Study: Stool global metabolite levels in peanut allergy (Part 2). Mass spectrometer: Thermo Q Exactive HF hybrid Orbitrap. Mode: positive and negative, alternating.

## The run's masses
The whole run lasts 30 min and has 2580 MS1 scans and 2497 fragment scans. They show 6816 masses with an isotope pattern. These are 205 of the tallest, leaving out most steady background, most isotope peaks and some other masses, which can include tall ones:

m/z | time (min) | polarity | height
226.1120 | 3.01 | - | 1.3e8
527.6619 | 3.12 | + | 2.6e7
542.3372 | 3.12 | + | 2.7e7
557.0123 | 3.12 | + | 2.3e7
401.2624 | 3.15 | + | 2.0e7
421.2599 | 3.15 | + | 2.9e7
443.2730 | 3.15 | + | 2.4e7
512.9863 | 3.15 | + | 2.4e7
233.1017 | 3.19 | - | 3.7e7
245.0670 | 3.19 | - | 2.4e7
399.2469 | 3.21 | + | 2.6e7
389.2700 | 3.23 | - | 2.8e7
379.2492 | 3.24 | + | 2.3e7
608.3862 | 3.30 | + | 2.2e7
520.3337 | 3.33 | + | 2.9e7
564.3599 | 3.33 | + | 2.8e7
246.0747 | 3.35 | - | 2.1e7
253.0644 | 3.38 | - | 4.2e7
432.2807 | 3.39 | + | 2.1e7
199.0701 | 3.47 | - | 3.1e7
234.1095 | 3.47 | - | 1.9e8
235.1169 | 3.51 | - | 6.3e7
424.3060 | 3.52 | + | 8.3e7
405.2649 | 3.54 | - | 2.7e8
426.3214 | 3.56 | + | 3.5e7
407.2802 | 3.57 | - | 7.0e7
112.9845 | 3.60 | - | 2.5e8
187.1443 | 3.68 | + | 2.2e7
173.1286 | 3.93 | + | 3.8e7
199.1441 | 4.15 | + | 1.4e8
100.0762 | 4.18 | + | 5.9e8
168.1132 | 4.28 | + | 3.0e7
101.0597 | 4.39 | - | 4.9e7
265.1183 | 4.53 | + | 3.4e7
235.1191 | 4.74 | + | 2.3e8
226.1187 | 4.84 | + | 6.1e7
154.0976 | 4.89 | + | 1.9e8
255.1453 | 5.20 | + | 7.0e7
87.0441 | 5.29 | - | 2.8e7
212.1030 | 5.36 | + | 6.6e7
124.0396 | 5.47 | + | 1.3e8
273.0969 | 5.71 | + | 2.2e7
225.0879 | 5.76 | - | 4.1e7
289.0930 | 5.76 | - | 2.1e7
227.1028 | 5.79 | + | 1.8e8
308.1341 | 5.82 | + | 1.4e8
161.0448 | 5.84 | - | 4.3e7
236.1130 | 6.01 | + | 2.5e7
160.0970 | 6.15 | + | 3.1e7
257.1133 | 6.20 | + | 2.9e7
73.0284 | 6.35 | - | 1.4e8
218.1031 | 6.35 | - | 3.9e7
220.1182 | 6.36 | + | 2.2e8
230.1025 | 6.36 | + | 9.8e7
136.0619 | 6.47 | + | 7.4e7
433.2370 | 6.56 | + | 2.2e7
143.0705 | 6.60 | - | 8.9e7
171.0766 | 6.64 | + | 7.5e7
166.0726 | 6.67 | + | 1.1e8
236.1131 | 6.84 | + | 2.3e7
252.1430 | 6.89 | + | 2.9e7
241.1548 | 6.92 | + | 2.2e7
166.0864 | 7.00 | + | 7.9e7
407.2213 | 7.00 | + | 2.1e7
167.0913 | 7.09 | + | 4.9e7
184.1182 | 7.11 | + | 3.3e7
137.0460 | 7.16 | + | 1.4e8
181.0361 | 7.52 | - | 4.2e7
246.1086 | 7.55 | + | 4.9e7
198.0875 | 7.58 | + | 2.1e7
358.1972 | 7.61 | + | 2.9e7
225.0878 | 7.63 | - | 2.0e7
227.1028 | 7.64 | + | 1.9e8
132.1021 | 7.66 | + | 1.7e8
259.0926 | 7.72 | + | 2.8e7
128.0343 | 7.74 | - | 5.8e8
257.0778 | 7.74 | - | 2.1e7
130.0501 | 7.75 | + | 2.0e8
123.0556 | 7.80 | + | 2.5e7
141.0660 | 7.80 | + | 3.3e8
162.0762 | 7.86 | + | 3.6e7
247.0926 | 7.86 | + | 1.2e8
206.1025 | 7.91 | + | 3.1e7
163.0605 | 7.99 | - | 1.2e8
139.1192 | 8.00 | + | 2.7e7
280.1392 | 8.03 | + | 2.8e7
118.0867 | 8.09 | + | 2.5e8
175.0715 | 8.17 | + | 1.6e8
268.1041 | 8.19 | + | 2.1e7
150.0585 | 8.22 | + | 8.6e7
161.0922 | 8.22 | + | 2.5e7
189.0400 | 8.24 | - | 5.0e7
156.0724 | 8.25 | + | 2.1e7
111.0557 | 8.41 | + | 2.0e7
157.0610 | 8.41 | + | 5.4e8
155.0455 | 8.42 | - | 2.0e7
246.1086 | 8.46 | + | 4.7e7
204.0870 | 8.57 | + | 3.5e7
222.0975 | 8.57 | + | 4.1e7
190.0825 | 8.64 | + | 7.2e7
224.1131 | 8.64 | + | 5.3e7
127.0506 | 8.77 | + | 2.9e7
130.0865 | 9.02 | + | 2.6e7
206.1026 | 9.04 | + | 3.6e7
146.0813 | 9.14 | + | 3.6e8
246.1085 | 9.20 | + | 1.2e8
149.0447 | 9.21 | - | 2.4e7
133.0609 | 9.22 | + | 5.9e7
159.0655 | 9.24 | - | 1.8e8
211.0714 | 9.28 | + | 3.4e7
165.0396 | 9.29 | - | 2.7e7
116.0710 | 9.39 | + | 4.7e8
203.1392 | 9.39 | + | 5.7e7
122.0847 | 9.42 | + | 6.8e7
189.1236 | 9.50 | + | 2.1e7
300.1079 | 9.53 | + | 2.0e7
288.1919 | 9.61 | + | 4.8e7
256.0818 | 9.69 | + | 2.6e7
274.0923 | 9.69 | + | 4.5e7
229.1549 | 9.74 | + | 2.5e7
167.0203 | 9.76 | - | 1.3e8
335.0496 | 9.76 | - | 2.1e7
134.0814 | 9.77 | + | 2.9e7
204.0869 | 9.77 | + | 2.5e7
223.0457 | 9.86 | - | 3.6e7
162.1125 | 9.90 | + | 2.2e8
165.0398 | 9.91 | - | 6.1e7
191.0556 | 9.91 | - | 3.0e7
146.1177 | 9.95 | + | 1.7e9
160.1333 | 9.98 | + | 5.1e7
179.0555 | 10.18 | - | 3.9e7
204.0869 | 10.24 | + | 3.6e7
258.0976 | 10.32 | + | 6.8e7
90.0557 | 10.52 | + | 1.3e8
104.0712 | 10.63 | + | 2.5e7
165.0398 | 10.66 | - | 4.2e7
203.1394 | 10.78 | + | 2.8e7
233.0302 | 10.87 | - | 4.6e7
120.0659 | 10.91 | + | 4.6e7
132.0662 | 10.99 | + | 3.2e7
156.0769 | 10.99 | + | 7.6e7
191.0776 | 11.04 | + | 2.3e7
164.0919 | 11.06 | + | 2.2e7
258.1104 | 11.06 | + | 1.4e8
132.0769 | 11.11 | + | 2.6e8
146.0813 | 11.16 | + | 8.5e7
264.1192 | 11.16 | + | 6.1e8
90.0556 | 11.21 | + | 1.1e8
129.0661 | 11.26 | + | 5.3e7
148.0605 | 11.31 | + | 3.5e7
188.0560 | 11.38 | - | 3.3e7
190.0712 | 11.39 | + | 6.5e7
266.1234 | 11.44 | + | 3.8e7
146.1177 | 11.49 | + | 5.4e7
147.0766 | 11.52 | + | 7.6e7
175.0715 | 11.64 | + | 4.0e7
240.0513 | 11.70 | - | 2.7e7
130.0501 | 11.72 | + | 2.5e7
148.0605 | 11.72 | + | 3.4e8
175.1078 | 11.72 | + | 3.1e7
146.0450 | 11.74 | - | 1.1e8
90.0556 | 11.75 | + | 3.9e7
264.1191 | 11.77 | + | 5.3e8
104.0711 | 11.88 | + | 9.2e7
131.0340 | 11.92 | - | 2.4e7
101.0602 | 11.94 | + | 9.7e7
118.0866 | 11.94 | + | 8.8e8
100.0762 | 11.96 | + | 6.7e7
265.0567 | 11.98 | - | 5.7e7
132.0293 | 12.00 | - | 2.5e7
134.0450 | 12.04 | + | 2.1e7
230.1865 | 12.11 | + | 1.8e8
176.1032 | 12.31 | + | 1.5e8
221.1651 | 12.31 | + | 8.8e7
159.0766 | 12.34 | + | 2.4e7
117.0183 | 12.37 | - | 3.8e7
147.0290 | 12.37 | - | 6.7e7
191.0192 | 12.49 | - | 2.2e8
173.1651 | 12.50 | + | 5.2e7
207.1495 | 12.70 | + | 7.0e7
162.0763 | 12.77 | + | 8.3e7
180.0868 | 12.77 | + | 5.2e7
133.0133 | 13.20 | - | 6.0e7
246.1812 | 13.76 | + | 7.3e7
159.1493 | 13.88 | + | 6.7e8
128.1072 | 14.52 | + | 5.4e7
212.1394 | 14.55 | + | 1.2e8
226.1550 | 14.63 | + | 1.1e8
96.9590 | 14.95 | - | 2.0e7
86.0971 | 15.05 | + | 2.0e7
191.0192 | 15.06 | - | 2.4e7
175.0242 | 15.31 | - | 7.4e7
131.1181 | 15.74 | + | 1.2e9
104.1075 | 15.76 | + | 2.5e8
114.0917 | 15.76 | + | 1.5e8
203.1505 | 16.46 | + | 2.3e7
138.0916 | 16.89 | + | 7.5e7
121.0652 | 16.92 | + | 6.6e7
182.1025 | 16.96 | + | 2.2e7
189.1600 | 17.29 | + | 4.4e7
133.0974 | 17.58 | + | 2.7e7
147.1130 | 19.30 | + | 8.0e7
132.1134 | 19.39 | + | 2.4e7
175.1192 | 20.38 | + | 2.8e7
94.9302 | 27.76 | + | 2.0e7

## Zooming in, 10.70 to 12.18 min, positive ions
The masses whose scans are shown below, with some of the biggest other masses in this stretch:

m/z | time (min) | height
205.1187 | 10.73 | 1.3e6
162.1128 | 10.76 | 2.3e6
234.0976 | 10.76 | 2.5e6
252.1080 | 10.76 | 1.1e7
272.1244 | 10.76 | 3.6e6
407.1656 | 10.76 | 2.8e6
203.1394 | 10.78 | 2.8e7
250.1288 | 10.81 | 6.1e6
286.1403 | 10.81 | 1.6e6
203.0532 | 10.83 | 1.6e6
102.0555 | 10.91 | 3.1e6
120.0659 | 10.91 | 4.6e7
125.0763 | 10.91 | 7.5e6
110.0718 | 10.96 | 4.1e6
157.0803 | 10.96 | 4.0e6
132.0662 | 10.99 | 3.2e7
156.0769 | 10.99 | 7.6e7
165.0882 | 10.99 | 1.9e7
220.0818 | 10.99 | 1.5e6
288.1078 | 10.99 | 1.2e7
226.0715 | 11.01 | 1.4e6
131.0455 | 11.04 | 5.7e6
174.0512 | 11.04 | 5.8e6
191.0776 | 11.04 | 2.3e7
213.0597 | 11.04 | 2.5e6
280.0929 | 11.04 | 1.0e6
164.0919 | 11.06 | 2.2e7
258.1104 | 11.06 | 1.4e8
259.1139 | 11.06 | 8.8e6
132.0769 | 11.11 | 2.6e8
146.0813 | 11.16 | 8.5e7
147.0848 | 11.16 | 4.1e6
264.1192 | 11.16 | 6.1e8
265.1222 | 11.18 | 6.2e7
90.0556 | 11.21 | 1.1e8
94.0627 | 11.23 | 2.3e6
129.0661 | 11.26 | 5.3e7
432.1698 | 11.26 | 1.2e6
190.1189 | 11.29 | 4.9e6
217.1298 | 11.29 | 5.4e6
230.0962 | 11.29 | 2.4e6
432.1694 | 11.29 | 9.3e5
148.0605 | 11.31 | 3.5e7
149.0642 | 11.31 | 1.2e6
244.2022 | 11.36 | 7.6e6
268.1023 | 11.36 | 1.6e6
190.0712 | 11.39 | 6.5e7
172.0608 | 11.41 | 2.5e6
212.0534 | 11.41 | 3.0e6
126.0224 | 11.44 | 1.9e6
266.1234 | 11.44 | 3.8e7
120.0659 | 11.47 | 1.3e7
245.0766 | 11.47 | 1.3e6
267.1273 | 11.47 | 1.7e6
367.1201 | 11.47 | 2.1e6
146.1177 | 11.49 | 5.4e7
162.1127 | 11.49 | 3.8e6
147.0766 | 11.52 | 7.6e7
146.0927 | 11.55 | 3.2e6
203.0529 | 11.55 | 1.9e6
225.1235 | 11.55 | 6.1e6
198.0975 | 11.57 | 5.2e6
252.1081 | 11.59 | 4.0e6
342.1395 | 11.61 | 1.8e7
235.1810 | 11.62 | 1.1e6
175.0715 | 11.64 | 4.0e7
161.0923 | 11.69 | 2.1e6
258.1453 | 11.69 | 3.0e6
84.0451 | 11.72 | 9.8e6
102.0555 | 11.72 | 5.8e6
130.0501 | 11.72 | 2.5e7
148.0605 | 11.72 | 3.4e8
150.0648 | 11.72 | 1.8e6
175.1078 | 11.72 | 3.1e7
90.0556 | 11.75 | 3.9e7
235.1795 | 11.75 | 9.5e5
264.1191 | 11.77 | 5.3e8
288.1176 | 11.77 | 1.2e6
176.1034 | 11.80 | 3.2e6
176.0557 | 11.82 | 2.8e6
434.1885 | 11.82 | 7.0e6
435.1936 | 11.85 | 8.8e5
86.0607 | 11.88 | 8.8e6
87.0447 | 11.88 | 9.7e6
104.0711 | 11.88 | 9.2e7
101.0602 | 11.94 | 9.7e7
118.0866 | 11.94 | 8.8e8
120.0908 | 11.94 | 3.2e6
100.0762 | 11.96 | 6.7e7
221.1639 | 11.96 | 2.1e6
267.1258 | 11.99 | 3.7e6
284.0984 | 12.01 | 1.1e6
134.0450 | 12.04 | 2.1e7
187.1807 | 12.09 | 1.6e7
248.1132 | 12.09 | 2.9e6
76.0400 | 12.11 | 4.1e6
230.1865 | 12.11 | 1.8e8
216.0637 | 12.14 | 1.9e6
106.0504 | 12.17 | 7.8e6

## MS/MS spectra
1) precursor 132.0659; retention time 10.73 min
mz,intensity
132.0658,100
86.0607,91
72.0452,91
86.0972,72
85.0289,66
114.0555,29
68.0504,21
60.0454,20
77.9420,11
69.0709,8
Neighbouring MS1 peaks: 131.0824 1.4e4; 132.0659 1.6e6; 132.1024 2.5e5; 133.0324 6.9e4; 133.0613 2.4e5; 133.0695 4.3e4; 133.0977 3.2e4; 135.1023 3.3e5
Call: The ion is C5H10NO3+.
Assigned peaks: 60.0454 C2H6NO+ (C3H4O2 lost); 68.0504 C4H6N+ (CH2O2 + H2O lost); 72.0452 C3H6NO+ (C2H4O2 lost); 85.0289 C4H5O2+ (CH5NO lost); 86.0607 C4H8NO+ (CH2O2 lost); 114.0555 C5H8NO2+ (H2O lost); 132.0658 C5H10NO3+ precursor
Chance of each structure for C5H11NO4 [M+H-H2O]+: 3-amino-5-(hydroxymethyl)oxolane-2,4-diol, NC1C(O)OC(CO)C1O 0.07; 4-amino-4-deoxy-arabinopyranose, NC1COC(O)C(O)C1O 0.06; 3-amino-2,4,5-trihydroxypentanal, NC(C(O)C=O)C(O)CO 0.04; none of these 0.83

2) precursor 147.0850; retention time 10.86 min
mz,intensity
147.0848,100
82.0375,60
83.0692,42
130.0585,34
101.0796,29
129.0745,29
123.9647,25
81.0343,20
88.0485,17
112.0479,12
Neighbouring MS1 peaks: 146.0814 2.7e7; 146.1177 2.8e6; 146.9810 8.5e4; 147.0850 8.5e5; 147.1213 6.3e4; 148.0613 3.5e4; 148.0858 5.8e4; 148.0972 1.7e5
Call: Tentative composition C6H12NO3+. What was isolated is the M+1 isotope of that ion.

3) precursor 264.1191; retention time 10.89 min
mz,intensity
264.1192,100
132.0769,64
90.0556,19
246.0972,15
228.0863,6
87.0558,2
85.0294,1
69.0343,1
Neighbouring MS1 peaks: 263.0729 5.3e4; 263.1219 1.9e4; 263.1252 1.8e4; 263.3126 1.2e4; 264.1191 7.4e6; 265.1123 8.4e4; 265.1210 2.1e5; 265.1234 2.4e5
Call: Ion C9H18N3O6+, likely [M+H]+ of C9H17N3O6; structure open. Class: Carboxylic acids and derivatives.
Assigned peaks: 90.0556 C3H8NO2+; 132.0769 C4H10N3O2+; 264.1192 C9H18N3O6+ precursor
Chance of each structure for C9H17N3O6 [M+H]+: Creatine riboside, CN(CC(=O)O)C(N)=NC1OC(CO)C(O)C1O 0.31; CN(CC(=O)OC1OCC(O)C(O)C1O)C(=N)N (in silico) 0.03; none of these 0.66

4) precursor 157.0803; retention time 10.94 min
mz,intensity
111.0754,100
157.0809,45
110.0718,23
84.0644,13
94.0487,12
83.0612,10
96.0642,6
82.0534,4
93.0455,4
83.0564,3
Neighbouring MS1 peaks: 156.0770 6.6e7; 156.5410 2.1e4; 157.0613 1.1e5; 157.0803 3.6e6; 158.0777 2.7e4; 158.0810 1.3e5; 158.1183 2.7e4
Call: The ion is C6H10N3O2+. What was isolated is the M+1 isotope of that ion.

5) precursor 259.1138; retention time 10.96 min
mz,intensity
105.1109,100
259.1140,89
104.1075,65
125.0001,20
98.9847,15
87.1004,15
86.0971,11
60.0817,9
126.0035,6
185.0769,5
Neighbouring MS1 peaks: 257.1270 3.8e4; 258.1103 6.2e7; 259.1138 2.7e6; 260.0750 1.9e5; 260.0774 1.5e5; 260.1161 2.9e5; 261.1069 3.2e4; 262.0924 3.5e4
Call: The ion is C8H21NO6P+. What was isolated is the M+1 isotope of that ion.

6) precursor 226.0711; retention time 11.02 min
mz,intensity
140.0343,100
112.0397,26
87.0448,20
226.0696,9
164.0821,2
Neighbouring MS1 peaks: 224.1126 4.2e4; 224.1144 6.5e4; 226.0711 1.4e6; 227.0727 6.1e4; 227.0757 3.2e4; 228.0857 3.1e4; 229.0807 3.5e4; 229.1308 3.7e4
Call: Ion C10H12NO5+, likely [M+H]+ of C10H11NO5; structure open.
Assigned peaks: 87.0448 C4H7O2+; 112.0397 C5H6NO2+; 140.0343 C6H6NO3+ (C4H6O2 lost); 226.0696 C10H12NO5+ precursor
Chance of each structure for C10H11NO5 [M+H]+: O=C(O)CCCOC(=O)c1cccnc1O (in silico) 0.14; none of these 0.86

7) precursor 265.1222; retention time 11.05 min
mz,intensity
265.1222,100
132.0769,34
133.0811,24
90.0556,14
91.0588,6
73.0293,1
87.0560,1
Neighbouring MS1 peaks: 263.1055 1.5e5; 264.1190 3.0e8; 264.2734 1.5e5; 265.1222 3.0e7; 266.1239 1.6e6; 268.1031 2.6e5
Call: Ion C9H18N3O6+, likely [M+H]+ of C9H17N3O6; structure open. What was isolated is the M+1 isotope of that ion.

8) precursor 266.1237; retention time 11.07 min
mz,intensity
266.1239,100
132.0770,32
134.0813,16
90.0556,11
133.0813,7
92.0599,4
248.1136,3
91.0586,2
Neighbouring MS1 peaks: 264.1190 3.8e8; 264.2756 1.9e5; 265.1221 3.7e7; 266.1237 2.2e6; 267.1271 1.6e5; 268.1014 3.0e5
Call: The ion is C10H20NO7+. This ion alone may not settle the call.

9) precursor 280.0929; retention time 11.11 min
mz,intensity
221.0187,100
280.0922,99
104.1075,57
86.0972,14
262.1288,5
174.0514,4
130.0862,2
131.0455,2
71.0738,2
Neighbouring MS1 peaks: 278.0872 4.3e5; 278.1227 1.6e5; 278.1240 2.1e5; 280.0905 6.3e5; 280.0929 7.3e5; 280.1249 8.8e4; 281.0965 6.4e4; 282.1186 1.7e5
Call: Glycero-3-phosphocholine, C[N+](C)(C)CCOP(=O)([O-])OCC(O)CO; C8H20NO6P, [M+Na]+. No standard was run.
Assigned peaks: 86.0972 C5H12N+; 104.1075 C5H14NO+ choline; 221.0187 C5H11NaO6P+ (C3H9N lost); 280.0922 C8H20NNaO6P+ precursor
Chance of each structure for C8H20NO6P [M+Na]+: Glycero-3-phosphocholine, C[N+](C)(C)CCOP(=O)([O-])OCC(O)CO 0.97; none of these 0.03

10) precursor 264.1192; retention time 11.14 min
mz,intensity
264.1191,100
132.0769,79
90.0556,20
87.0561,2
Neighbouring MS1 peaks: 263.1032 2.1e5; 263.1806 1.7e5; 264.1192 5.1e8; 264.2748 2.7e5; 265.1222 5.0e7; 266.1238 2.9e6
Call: Tentatively Creatine riboside, CN(CC(=O)O)C(N)=NC1OC(CO)C(O)C1O (C9H17N3O6, [M+H]+). This scan alone may not settle the call.
Assigned peaks: 90.0556 C3H8NO2+; 132.0769 C4H10N3O2+; 264.1191 C9H18N3O6+ precursor
Chance of each structure for C9H17N3O6 [M+H]+: Creatine riboside, CN(CC(=O)O)C(N)=NC1OC(CO)C(O)C1O 0.56; none of these 0.44

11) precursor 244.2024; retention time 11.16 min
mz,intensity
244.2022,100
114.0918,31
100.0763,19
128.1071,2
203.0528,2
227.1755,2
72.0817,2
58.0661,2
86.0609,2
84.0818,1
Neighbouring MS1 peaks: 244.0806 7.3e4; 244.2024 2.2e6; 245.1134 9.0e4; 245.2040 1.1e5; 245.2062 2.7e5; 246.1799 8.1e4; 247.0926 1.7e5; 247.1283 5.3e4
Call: The ion is C12H26N3O2+.
Assigned peaks: 58.0661 C3H8N+; 72.0817 C4H10N+; 84.0818 C5H10N+; 86.0609 C4H8NO+; 100.0763 C5H10NO+; 114.0918 C6H12NO+; 128.1071 C7H14NO+; 227.1755 C12H23N2O2+ (NH3 lost); 244.2022 C12H26N3O2+ precursor

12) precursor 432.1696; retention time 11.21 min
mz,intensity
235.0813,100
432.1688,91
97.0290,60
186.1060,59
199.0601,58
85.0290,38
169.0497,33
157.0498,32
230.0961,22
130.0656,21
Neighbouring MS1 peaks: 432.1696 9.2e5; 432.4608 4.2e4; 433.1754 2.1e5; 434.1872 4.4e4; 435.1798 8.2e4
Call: Tentative composition C15H30NO13+.
Assigned peaks: 85.0290 C4H5O2+; 97.0290 C5H5O2+; 157.0498 C7H9O4+; 169.0497 C8H9O4+; 199.0601 C9H11O5+; 235.0813 C9H15O7+; 432.1688 C15H30NO13+ precursor

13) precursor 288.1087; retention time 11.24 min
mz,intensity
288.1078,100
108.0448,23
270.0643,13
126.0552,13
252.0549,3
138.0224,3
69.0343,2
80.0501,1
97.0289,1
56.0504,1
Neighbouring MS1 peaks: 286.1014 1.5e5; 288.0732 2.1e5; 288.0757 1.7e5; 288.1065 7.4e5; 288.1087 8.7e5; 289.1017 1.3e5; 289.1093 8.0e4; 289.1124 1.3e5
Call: Tentative composition C12H18NO7+. The spectrum may be mixed.
Assigned peaks: 69.0343 C4H5O+; 108.0448 C6H6NO+; 126.0552 C6H8NO2+; 288.1078 C12H18NO7+ precursor
Chance of each structure for C12H17NO7 [M+H]+: CC1=NC=CC(=O)C1OC1OC(CO)C(O)C(O)C1O 0.10; O=C(O)C1=CC=CN(C2OC(CO)C(O)C(O)C2O)C1 0.03; none of these 0.87

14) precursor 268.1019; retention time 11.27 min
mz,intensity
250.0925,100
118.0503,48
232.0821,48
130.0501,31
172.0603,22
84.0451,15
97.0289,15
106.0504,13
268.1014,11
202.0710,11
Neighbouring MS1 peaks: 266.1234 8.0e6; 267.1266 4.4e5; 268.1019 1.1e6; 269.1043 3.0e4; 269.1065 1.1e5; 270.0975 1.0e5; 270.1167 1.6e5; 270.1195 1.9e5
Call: Ion C9H18NO8+, likely [M+H]+ of C9H17NO8; structure open.
Assigned peaks: 84.0451 C4H6NO+; 97.0289 C5H5O2+; 106.0504 C3H8NO3+; 118.0503 C4H8NO3+; 130.0501 C5H8NO3+; 172.0603 C7H10NO4+; 202.0710 C8H12NO5+; 232.0821 C9H14NO6+ (2 H2O lost); 250.0925 C9H16NO7+ (H2O lost); 268.1014 C9H18NO8+ precursor
Chance of each structure for C9H17NO8 [M+H]+: N-(1-Deoxy-1-fructosyl)serine, O=C(O)C(CO)NCC1(O)OC(CO)C(O)C1O 0.11; none of these 0.89

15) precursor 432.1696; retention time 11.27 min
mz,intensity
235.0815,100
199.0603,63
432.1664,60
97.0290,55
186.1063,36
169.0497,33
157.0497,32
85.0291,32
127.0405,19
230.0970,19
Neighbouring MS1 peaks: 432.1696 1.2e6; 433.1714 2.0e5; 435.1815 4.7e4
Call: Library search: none. Formula: undetermined. By mass alone: 97.0290 C5H5O2+, 85.0291 C4H5O2+.

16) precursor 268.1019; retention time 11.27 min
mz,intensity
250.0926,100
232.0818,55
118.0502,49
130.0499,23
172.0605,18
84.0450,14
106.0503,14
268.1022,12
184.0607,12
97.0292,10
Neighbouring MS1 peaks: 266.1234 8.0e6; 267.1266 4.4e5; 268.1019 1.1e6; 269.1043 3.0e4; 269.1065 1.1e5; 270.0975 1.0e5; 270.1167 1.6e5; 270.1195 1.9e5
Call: Ion C9H18NO8+, likely [M+H]+ of C9H17NO8; structure open.
Assigned peaks: 84.0450 C4H6NO+; 97.0292 C5H5O2+; 106.0503 C3H8NO3+; 118.0502 C4H8NO3+; 130.0499 C5H8NO3+; 172.0605 C7H10NO4+; 184.0607 C8H10NO4+; 232.0818 C9H14NO6+ (2 H2O lost); 250.0926 C9H16NO7+ (H2O lost); 268.1022 C9H18NO8+ precursor
Chance of each structure for C9H17NO8 [M+H]+: N-(1-Deoxy-1-fructosyl)serine, O=C(O)C(CO)NCC1(O)OC(CO)C(O)C1O 0.11; none of these 0.89

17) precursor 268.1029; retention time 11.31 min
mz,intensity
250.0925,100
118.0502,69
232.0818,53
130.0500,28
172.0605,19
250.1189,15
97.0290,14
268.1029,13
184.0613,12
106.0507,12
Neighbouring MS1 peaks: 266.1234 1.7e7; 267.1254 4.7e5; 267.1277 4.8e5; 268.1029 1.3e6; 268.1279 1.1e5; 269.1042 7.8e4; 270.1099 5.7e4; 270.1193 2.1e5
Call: Ion C9H18NO8+, likely [M+H]+ of C9H17NO8; structure open.
Assigned peaks: 97.0290 C5H5O2+; 106.0507 C3H8NO3+; 118.0502 C4H8NO3+; 130.0500 C5H8NO3+; 172.0605 C7H10NO4+; 184.0613 C8H10NO4+; 232.0818 C9H14NO6+ (2 H2O lost); 250.0925 C9H16NO7+ (H2O lost); 268.1029 C9H18NO8+ precursor
Chance of each structure for C9H17NO8 [M+H]+: N-(1-Deoxy-1-fructosyl)serine, O=C(O)C(CO)NCC1(O)OC(CO)C(O)C1O 0.11; none of these 0.89

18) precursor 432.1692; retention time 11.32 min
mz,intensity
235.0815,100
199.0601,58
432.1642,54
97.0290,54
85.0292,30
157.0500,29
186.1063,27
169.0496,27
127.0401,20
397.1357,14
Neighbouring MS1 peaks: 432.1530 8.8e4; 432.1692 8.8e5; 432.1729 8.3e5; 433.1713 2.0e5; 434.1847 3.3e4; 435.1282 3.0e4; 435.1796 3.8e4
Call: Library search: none. Formula: undetermined. By mass alone: 127.0401 C6H7O3+, 97.0290 C5H5O2+, 85.0292 C4H5O2+. The spectrum may be mixed.

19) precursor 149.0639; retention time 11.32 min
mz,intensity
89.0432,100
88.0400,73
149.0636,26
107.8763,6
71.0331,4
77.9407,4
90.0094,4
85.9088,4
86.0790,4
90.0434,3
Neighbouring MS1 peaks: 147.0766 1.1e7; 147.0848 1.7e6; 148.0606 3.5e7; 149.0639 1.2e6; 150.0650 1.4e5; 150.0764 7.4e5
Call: The ion is C5H10NO4+. What was isolated is the M+1 isotope of that ion.

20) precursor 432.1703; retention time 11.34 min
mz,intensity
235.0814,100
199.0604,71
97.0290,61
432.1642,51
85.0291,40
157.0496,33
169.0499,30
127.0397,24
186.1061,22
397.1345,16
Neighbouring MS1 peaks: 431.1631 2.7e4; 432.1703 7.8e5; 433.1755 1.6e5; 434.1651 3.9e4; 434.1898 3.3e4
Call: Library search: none. Ranked ion formulas (unconfirmed): C19H30NO8S+ 0.15. Mass differences fit H2O + NH3 to 397.1345. By mass alone: 127.0397 C6H7O3+, 97.0290 C5H5O2+, 85.0291 C4H5O2+.

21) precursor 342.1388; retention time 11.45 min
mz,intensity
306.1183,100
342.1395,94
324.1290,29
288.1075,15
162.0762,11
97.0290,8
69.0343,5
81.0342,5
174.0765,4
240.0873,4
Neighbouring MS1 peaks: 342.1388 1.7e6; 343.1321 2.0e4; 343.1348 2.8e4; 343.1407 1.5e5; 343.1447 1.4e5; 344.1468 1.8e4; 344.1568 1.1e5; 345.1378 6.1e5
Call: Ion C12H24NO10+, likely [M+H]+ of C12H23NO10; structure open.
Assigned peaks: 69.0343 C4H5O+; 81.0342 C5H5O+; 97.0290 C5H5O2+; 162.0762 C6H12NO4+; 174.0765 C7H12NO4+; 288.1075 C12H18NO7+ (3 H2O lost); 306.1183 C12H20NO8+ (2 H2O lost); 324.1290 C12H22NO9+ (H2O lost); 342.1395 C12H24NO10+ precursor
Chance of each structure for C12H23NO10 [M+H]+: 6-(alpha-glucosaminyl)-1D-myo-inositol, NC1C(OC2C(O)C(O)C(O)C(O)C2O)OC(CO)C(O)C1O 0.07; O=CC(NCC(=O)C(O)C(O)C(O)CO)C(O)C(O)C(O)CO (in silico) 0.05; NC1C(OC(C(O)C=O)C(O)C(O)CO)OC(CO)C(O)C1O 0.04; O=C(CNC1C(O)OC(CO)C(O)C1O)C(O)C(O)C(O)CO 0.03; NC(C=O)C(O)C(OC1OC(CO)C(O)C(O)C1O)C(O)CO 0.03; none of these 0.78

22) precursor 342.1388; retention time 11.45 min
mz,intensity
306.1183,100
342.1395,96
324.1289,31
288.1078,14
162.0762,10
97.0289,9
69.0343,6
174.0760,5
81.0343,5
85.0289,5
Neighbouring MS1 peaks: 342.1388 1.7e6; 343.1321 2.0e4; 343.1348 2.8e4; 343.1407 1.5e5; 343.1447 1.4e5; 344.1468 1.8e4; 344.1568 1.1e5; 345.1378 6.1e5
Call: Ion C12H24NO10+, likely [M+H]+ of C12H23NO10; structure open.
Assigned peaks: 69.0343 C4H5O+; 81.0343 C5H5O+; 85.0289 C4H5O2+; 97.0289 C5H5O2+; 162.0762 C6H12NO4+; 174.0760 C7H12NO4+; 288.1078 C12H18NO7+ (3 H2O lost); 306.1183 C12H20NO8+ (2 H2O lost); 324.1289 C12H22NO9+ (H2O lost); 342.1395 C12H24NO10+ precursor

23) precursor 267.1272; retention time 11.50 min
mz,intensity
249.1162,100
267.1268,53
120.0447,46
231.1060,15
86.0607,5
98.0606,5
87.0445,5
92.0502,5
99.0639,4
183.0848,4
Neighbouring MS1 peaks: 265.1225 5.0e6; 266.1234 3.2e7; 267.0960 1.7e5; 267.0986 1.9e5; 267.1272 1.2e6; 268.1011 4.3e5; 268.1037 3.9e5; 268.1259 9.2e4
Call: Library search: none. Ranked ion formulas (unconfirmed): C12H19N4OS+ 0.32; C14H20ClN2O+ 0.09. Mass differences fit H2O to 249.1162, 2 H2O to 231.1060. By mass alone: 98.0606 C5H8NO+, 87.0445 C4H7O2+, 86.0607 C4H8NO+.

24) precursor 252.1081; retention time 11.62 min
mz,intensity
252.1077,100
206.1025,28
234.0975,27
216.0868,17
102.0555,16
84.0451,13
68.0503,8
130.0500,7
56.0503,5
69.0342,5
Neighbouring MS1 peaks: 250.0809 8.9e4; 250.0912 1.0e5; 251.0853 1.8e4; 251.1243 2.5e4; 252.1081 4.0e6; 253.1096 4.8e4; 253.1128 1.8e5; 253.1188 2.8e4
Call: Tentatively O=C(O)CCC(NCC(O)C(O)CO)C(=O)O (C9H17NO7, [M+H]+).
Assigned peaks: 56.0503 C3H6N+; 68.0503 C4H6N+; 69.0342 C4H5O+; 84.0451 C4H6NO+; 102.0555 C4H8NO2+; 130.0500 C5H8NO3+; 206.1025 C8H16NO5+ (CH2O2 lost); 216.0868 C9H14NO5+ (2 H2O lost); 234.0975 C9H16NO6+ (H2O lost); 252.1077 C9H18NO7+ precursor
Chance of each structure for C9H17NO7 [M+H]+: O=C(O)CCC(NCC(O)C(O)CO)C(=O)O 0.60; none of these 0.40

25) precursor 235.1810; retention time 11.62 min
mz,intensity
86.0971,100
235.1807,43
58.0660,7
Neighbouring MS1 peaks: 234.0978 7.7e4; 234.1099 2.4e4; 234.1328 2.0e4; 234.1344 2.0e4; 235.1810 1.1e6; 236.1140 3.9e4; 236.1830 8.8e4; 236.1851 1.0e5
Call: Ion C14H23N2O+, likely [M+H]+ of C14H22N2O; structure open.
Assigned peaks: 58.0660 C3H8N+; 86.0971 C5H12N+; 235.1807 C14H23N2O+ precursor

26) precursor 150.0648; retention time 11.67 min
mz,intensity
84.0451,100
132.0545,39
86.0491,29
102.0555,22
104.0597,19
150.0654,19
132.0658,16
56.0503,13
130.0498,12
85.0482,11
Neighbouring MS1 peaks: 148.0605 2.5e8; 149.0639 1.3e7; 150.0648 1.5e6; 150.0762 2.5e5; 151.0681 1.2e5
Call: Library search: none. Formula: undetermined. Mass differences fit H2O to 132.0545, CH2O2 to 104.0597, CH2O2 + H2O to 86.0491. By mass alone: 102.0555 C4H8NO2+, 84.0451 C4H6NO+, 56.0503 C3H6N+.

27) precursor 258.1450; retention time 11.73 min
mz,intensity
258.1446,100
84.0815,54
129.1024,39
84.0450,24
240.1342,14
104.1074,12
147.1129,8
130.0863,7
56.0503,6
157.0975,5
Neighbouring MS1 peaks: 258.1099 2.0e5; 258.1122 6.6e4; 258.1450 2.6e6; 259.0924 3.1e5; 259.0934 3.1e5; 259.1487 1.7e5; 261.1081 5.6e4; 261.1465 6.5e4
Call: The ion is C11H20N3O4+.
Assigned peaks: 56.0503 C3H6N+; 84.0450 C4H6NO+; 84.0815 C5H10N+; 104.1074 C5H14NO+; 129.1024 C6H13N2O+; 130.0863 C6H12NO2+; 147.1129 C6H15N2O2+; 157.0975 C7H13N2O2+; 240.1342 C11H18N3O3+ (H2O lost); 258.1446 C11H20N3O4+ precursor

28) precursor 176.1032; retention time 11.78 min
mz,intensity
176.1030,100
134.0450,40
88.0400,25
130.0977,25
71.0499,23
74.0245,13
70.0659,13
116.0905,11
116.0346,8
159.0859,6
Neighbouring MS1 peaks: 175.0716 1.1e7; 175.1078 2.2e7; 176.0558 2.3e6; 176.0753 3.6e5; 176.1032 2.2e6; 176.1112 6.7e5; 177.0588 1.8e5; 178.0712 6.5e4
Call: Ion C6H14N3O3+, likely [M+H]+ of C6H13N3O3; structure open. The spectrum may be mixed.
Assigned peaks: 70.0659 C4H8N+; 71.0499 C4H7O+; 74.0245 C2H4NO2+; 88.0400 C3H6NO2+ (C3H8N2O lost); 116.0346 C4H6NO3+ (C2H8N2 lost); 130.0977 C5H12N3O+ (CH2O2 lost); 176.1030 C6H14N3O3+ precursor
Chance of each structure for C6H13N3O3 [M+H]+: 5-Guanidino-2-hydroxypentanoic acid, N=C(N)NCCCC(O)C(=O)O 0.41; none of these 0.59

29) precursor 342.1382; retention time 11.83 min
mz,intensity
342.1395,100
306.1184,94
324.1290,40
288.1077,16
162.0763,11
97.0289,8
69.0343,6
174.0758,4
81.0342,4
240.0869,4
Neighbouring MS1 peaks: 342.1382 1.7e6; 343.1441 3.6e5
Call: Ion C12H24NO10+, likely [M+H]+ of C12H23NO10; structure open.
Assigned peaks: 69.0343 C4H5O+; 81.0342 C5H5O+; 97.0289 C5H5O2+; 162.0763 C6H12NO4+; 174.0758 C7H12NO4+; 240.0869 C11H14NO5+; 288.1077 C12H18NO7+ (3 H2O lost); 306.1184 C12H20NO8+ (2 H2O lost); 324.1290 C12H22NO9+ (H2O lost); 342.1395 C12H24NO10+ precursor
Chance of each structure for C12H23NO10 [M+H]+: 6-(alpha-glucosaminyl)-1D-myo-inositol, NC1C(OC2C(O)C(O)C(O)C(O)C2O)OC(CO)C(O)C1O 0.07; O=CC(NCC(=O)C(O)C(O)C(O)CO)C(O)C(O)C(O)CO (in silico) 0.05; NC1C(OC(C(O)C=O)C(O)C(O)CO)OC(CO)C(O)C1O 0.04; O=C(CNC1C(O)OC(CO)C(O)C1O)C(O)C(O)C(O)CO 0.03; NC(C=O)C(O)C(OC1OC(CO)C(O)C(O)C1O)C(O)CO 0.03; none of these 0.78

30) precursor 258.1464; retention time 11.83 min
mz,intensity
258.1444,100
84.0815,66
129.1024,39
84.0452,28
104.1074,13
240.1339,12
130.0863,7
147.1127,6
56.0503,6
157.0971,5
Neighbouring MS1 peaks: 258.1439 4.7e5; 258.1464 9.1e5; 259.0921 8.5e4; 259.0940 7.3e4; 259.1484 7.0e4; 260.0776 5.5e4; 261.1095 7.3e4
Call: The ion is C11H20N3O4+. Class: Carboxylic acids and derivatives.
Assigned peaks: 56.0503 C3H6N+; 84.0452 C4H6NO+; 84.0815 C5H10N+; 104.1074 C5H14NO+; 129.1024 C6H13N2O+; 130.0863 C6H12NO2+; 147.1127 C6H15N2O2+; 157.0971 C7H13N2O2+; 240.1339 C11H18N3O3+ (H2O lost); 258.1444 C11H20N3O4+ precursor

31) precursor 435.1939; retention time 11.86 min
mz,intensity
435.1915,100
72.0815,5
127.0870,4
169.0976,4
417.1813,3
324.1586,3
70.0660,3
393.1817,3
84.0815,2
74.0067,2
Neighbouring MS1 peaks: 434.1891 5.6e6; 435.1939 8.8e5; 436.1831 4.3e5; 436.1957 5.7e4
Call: Ion C17H32N5O4S2+, likely [M+H]+ of C17H31N5O4S2; structure open. What was isolated is the M+1 isotope of that ion.

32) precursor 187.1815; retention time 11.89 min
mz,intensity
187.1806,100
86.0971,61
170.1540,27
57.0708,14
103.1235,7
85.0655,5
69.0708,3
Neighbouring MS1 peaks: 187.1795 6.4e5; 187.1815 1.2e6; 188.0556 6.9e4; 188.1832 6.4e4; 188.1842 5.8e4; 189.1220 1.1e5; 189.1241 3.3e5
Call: Ion C10H23N2O+, likely [M+H]+ of C10H22N2O; structure open.
Assigned peaks: 57.0708 C4H9+; 69.0708 C5H9+; 85.0655 C5H9O+; 86.0971 C5H12N+; 103.1235 C5H15N2+ (C5H8O lost); 170.1540 C10H20NO+ (NH3 lost); 187.1806 C10H23N2O+ precursor
Chance of each structure for C10H22N2O [M+H]+: C5:0 Cadaverine, CCCCC(=O)NCCCCCN (in silico) 0.06; N-(5-aminopentyl)-3-methylbutanamide, CC(C)CC(=O)NCCCCCN (in silico) 0.05; none of these 0.89

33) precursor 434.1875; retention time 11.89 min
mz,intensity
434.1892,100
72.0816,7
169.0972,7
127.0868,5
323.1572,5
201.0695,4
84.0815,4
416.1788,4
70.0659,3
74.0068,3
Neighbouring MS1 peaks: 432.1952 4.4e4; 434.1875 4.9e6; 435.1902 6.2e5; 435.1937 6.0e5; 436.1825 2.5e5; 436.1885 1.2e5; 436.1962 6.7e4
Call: Ion C17H32N5O4S2+, likely [M+H]+ of C17H31N5O4S2; structure open. Class: Carboxylic acids and derivatives.
Assigned peaks: 70.0659 C4H8N+; 72.0816 C4H10N+; 74.0068 C2H4NS+; 84.0815 C5H10N+; 127.0868 C6H11N2O+; 169.0972 C8H13N2O2+; 323.1572 C12H27N4O2S2+; 416.1788 C17H30N5O3S2+ (H2O lost); 434.1892 C17H32N5O4S2+ precursor

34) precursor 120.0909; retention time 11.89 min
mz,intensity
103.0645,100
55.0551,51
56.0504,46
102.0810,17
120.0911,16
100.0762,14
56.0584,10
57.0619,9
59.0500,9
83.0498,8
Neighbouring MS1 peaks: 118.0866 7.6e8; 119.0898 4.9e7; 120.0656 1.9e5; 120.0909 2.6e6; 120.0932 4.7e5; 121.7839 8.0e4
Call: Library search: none. Formula: undetermined. Mass differences fit NH3 to 103.0645, H2O to 102.0810. By mass alone: 59.0500 C3H7O+, 55.0551 C4H7+.

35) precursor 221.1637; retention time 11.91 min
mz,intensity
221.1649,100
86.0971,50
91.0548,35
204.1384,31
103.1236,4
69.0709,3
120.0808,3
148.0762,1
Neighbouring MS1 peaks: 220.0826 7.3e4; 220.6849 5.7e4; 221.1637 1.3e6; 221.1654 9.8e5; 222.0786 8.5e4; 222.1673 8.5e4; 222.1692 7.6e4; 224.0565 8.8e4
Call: Ion C13H21N2O+, likely [M+H]+ of C13H20N2O; structure open.
Assigned peaks: 69.0709 C5H9+; 86.0971 C5H12N+; 91.0548 C7H7+; 103.1236 C5H15N2+; 120.0808 C8H10N+; 204.1384 C13H18NO+ (NH3 lost); 221.1649 C13H21N2O+ precursor
Chance of each structure for C13H20N2O [M+H]+: N-(5-aminopentyl)-2-phenylacetamide, NCCCCCNC(=O)Cc1ccccc1 (in silico) 0.23; none of these 0.77

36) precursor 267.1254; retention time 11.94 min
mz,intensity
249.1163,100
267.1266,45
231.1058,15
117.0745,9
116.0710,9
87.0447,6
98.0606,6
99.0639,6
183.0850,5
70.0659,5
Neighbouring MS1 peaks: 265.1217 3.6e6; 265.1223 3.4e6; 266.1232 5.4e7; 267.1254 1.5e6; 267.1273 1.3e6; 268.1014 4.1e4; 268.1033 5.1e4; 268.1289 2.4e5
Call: Tentative composition C10H20NO7+. What was isolated is the M+1 isotope of that ion.

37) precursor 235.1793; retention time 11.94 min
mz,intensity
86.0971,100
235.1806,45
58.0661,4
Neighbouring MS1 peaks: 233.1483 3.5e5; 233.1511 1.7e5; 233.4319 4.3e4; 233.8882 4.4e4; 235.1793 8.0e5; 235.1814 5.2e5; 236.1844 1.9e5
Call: Ion C14H23N2O+, likely [M+H]+ of C14H22N2O; structure open.
Assigned peaks: 58.0661 C3H8N+; 86.0971 C5H12N+; 235.1806 C14H23N2O+ precursor

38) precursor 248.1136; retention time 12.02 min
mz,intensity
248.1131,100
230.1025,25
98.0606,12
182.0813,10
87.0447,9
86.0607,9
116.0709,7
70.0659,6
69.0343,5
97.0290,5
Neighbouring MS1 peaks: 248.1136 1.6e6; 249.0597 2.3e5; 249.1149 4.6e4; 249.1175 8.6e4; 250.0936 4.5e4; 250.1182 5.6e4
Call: The ion is C10H18NO6+.
Assigned peaks: 69.0343 C4H5O+; 70.0659 C4H8N+; 86.0607 C4H8NO+; 87.0447 C4H7O2+; 97.0290 C5H5O2+; 98.0606 C5H8NO+; 116.0709 C5H10NO2+; 182.0813 C9H12NO3+; 230.1025 C10H16NO5+ (H2O lost); 248.1131 C10H18NO6+ precursor

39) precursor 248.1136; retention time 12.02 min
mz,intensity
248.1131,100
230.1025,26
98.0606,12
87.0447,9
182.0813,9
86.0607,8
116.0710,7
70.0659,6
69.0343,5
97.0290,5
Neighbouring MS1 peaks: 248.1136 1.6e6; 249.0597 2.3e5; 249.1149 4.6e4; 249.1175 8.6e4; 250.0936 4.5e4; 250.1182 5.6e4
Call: The ion is C10H18NO6+.
Assigned peaks: 69.0343 C4H5O+; 70.0659 C4H8N+; 86.0607 C4H8NO+; 87.0447 C4H7O2+; 97.0290 C5H5O2+; 98.0606 C5H8NO+; 116.0710 C5H10NO2+; 182.0813 C9H12NO3+; 230.1025 C10H16NO5+ (H2O lost); 248.1131 C10H18NO6+ precursor

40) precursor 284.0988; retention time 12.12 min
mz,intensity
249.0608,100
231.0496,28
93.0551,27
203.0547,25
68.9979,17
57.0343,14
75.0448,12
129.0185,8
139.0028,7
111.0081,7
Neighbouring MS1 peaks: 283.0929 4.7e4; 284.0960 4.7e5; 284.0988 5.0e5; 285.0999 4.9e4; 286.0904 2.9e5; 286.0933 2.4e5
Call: Ion C9H18NO9+, likely [M+NH4]+ of C9H14O9; structure open.
Assigned peaks: 57.0343 C3H5O+; 68.9979 C3HO2+; 75.0448 C3H7O2+; 93.0551 C3H9O3+; 111.0081 C5H3O3+; 129.0185 C5H5O4+; 203.0547 C8H11O6+; 231.0496 C9H11O7+ (2 H2O + NH3 lost); 249.0608 C9H13O8+ (H2O + NH3 lost)
Chance of each structure for C9H14O9 [M+NH4]+: Monoglyceride, O=C(O)CC(O)(CC(=O)OCC(O)CO)C(=O)O 0.31; O=C(O)CC(O)(CC(=O)OC(CO)CO)C(=O)O 0.06; 3-(2,3-dihydroxypropoxycarbonyl)-3-hydroxypentanedioic acid, O=C(O)CC(O)(CC(=O)O)C(=O)OCC(O)CO 0.05; none of these 0.58

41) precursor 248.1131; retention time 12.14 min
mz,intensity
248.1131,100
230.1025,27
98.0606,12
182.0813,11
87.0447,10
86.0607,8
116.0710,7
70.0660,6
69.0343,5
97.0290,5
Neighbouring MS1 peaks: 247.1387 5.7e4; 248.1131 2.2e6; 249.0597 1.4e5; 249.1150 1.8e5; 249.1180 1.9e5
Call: The ion is C10H18NO6+.
Assigned peaks: 69.0343 C4H5O+; 70.0660 C4H8N+; 86.0607 C4H8NO+; 87.0447 C4H7O2+; 97.0290 C5H5O2+; 98.0606 C5H8NO+; 116.0710 C5H10NO2+; 182.0813 C9H12NO3+; 230.1025 C10H16NO5+ (H2O lost); 248.1131 C10H18NO6+ precursor

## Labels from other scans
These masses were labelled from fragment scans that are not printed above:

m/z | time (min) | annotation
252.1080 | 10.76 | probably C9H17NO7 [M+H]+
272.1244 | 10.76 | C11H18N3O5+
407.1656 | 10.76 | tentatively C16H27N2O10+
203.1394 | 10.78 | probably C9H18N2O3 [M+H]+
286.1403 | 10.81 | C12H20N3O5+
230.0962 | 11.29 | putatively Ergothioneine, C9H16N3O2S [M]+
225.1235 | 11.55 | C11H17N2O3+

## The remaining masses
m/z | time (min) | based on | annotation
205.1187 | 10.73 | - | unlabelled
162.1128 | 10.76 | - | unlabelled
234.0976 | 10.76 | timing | probably [M+H-H2O]+ of the molecule that gives 252.1080 (C9H17NO7)
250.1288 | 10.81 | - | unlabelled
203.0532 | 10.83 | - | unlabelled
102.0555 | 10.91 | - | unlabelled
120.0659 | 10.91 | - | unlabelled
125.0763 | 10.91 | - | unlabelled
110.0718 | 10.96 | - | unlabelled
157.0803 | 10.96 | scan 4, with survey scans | probably an isotope peak of 156.0769
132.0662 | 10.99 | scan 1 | C5H10NO3+
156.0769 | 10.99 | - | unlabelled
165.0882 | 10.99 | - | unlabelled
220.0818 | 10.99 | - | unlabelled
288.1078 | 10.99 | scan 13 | tentatively C12H18NO7+ (the spectrum may be mixed)
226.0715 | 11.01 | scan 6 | probably C10H11NO5 [M+H]+
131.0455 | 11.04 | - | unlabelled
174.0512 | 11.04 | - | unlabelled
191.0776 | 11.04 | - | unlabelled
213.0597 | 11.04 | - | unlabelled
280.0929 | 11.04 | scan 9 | Glycero-3-phosphocholine, C8H20NO6P [M+Na]+
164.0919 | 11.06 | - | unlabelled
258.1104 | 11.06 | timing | probably [M+H]+ of the molecule that gives 280.0929 (Glycero-3-phosphocholine)
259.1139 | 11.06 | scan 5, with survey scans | probably an isotope peak of 258.1104
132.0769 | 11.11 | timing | probably an in-source fragment of the molecule that gives 264.1192 (tentatively Creatine riboside)
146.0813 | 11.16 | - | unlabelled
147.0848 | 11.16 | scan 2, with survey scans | probably an isotope peak of 146.0813
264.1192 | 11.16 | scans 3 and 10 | tentatively Creatine riboside, C9H17N3O6 [M+H]+
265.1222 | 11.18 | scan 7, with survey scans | probably an isotope peak of 264.1192
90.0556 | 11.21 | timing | probably an in-source fragment of the molecule that gives 264.1192 (tentatively Creatine riboside)
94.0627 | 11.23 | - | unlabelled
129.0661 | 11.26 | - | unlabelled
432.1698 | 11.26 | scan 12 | tentatively C15H30NO13+
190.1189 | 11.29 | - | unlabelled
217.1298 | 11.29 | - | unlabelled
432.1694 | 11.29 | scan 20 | unlabelled
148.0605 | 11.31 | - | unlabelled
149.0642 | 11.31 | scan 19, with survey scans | probably an isotope peak of 148.0605
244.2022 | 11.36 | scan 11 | C12H26N3O2+
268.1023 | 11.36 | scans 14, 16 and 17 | probably C9H17NO8 [M+H]+
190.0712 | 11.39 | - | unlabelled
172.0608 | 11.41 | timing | probably an in-source fragment of the molecule that gives 268.1023 (C9H17NO8)
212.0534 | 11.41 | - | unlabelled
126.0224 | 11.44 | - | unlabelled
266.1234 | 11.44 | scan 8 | probably C10H20NO7+
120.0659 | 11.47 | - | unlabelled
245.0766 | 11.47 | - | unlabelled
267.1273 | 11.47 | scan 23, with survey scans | probably an isotope peak of 266.1234
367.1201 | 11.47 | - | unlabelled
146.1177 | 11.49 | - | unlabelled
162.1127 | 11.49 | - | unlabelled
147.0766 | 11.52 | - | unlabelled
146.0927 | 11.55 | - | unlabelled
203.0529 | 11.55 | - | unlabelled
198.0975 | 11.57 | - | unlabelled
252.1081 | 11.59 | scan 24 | tentatively O=C(O)CCC(NCC(O)C(O)CO)C(=O)O, C9H17NO7 [M+H]+
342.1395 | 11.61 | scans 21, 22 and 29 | probably C12H23NO10 [M+H]+
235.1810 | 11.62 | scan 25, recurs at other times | probably C14H22N2O [M+H]+ (perhaps background, or a peak's tail)
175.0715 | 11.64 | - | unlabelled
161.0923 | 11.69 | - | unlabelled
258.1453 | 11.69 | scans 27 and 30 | C11H20N3O4+
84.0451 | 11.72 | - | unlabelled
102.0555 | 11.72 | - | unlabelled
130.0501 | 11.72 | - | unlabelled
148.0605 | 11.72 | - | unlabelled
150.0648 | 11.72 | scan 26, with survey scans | probably an isotope peak of 148.0605
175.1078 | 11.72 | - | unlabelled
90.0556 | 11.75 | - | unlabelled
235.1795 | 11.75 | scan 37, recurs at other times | probably C14H22N2O [M+H]+ (perhaps background, or a peak's tail)
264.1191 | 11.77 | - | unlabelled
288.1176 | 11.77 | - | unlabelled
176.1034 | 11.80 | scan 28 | probably C6H13N3O3 [M+H]+ (the spectrum may be mixed)
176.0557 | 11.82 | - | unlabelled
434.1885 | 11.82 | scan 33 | probably C17H31N5O4S2 [M+H]+
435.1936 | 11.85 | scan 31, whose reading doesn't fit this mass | unlabelled
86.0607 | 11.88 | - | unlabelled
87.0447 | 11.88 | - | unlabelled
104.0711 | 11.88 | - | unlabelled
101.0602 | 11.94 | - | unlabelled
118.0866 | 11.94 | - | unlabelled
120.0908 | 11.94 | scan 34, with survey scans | probably an isotope peak of 118.0866
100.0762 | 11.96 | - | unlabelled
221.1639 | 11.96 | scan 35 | probably C13H20N2O [M+H]+
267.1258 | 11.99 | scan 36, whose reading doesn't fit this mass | unlabelled
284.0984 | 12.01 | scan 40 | probably C9H14O9 [M+NH4]+
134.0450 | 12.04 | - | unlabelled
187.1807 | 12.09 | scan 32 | probably C10H22N2O [M+H]+
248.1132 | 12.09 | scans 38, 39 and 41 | C10H18NO6+
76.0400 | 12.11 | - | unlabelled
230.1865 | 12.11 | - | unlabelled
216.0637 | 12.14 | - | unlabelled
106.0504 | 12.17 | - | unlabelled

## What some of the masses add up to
- At 10.76 min, 2 masses probably come from one molecule, C9H17NO7: 252.1080 [M+H]+ and 234.0976 [M+H-H2O]+.
- At 11.04 min, 2 masses probably come from one molecule, Glycero-3-phosphocholine (C8H20NO6P): 280.0929 [M+Na]+ and 258.1104 [M+H]+.
- At 11.16 min, 3 masses probably come from one molecule, tentatively Creatine riboside (C9H17N3O6): 264.1192 [M+H]+, 90.0556 fragment and 132.0769 fragment.
- At 11.36 min, 2 masses probably come from one molecule, C9H17NO8: 268.1023 [M+H]+ and 172.0608 fragment.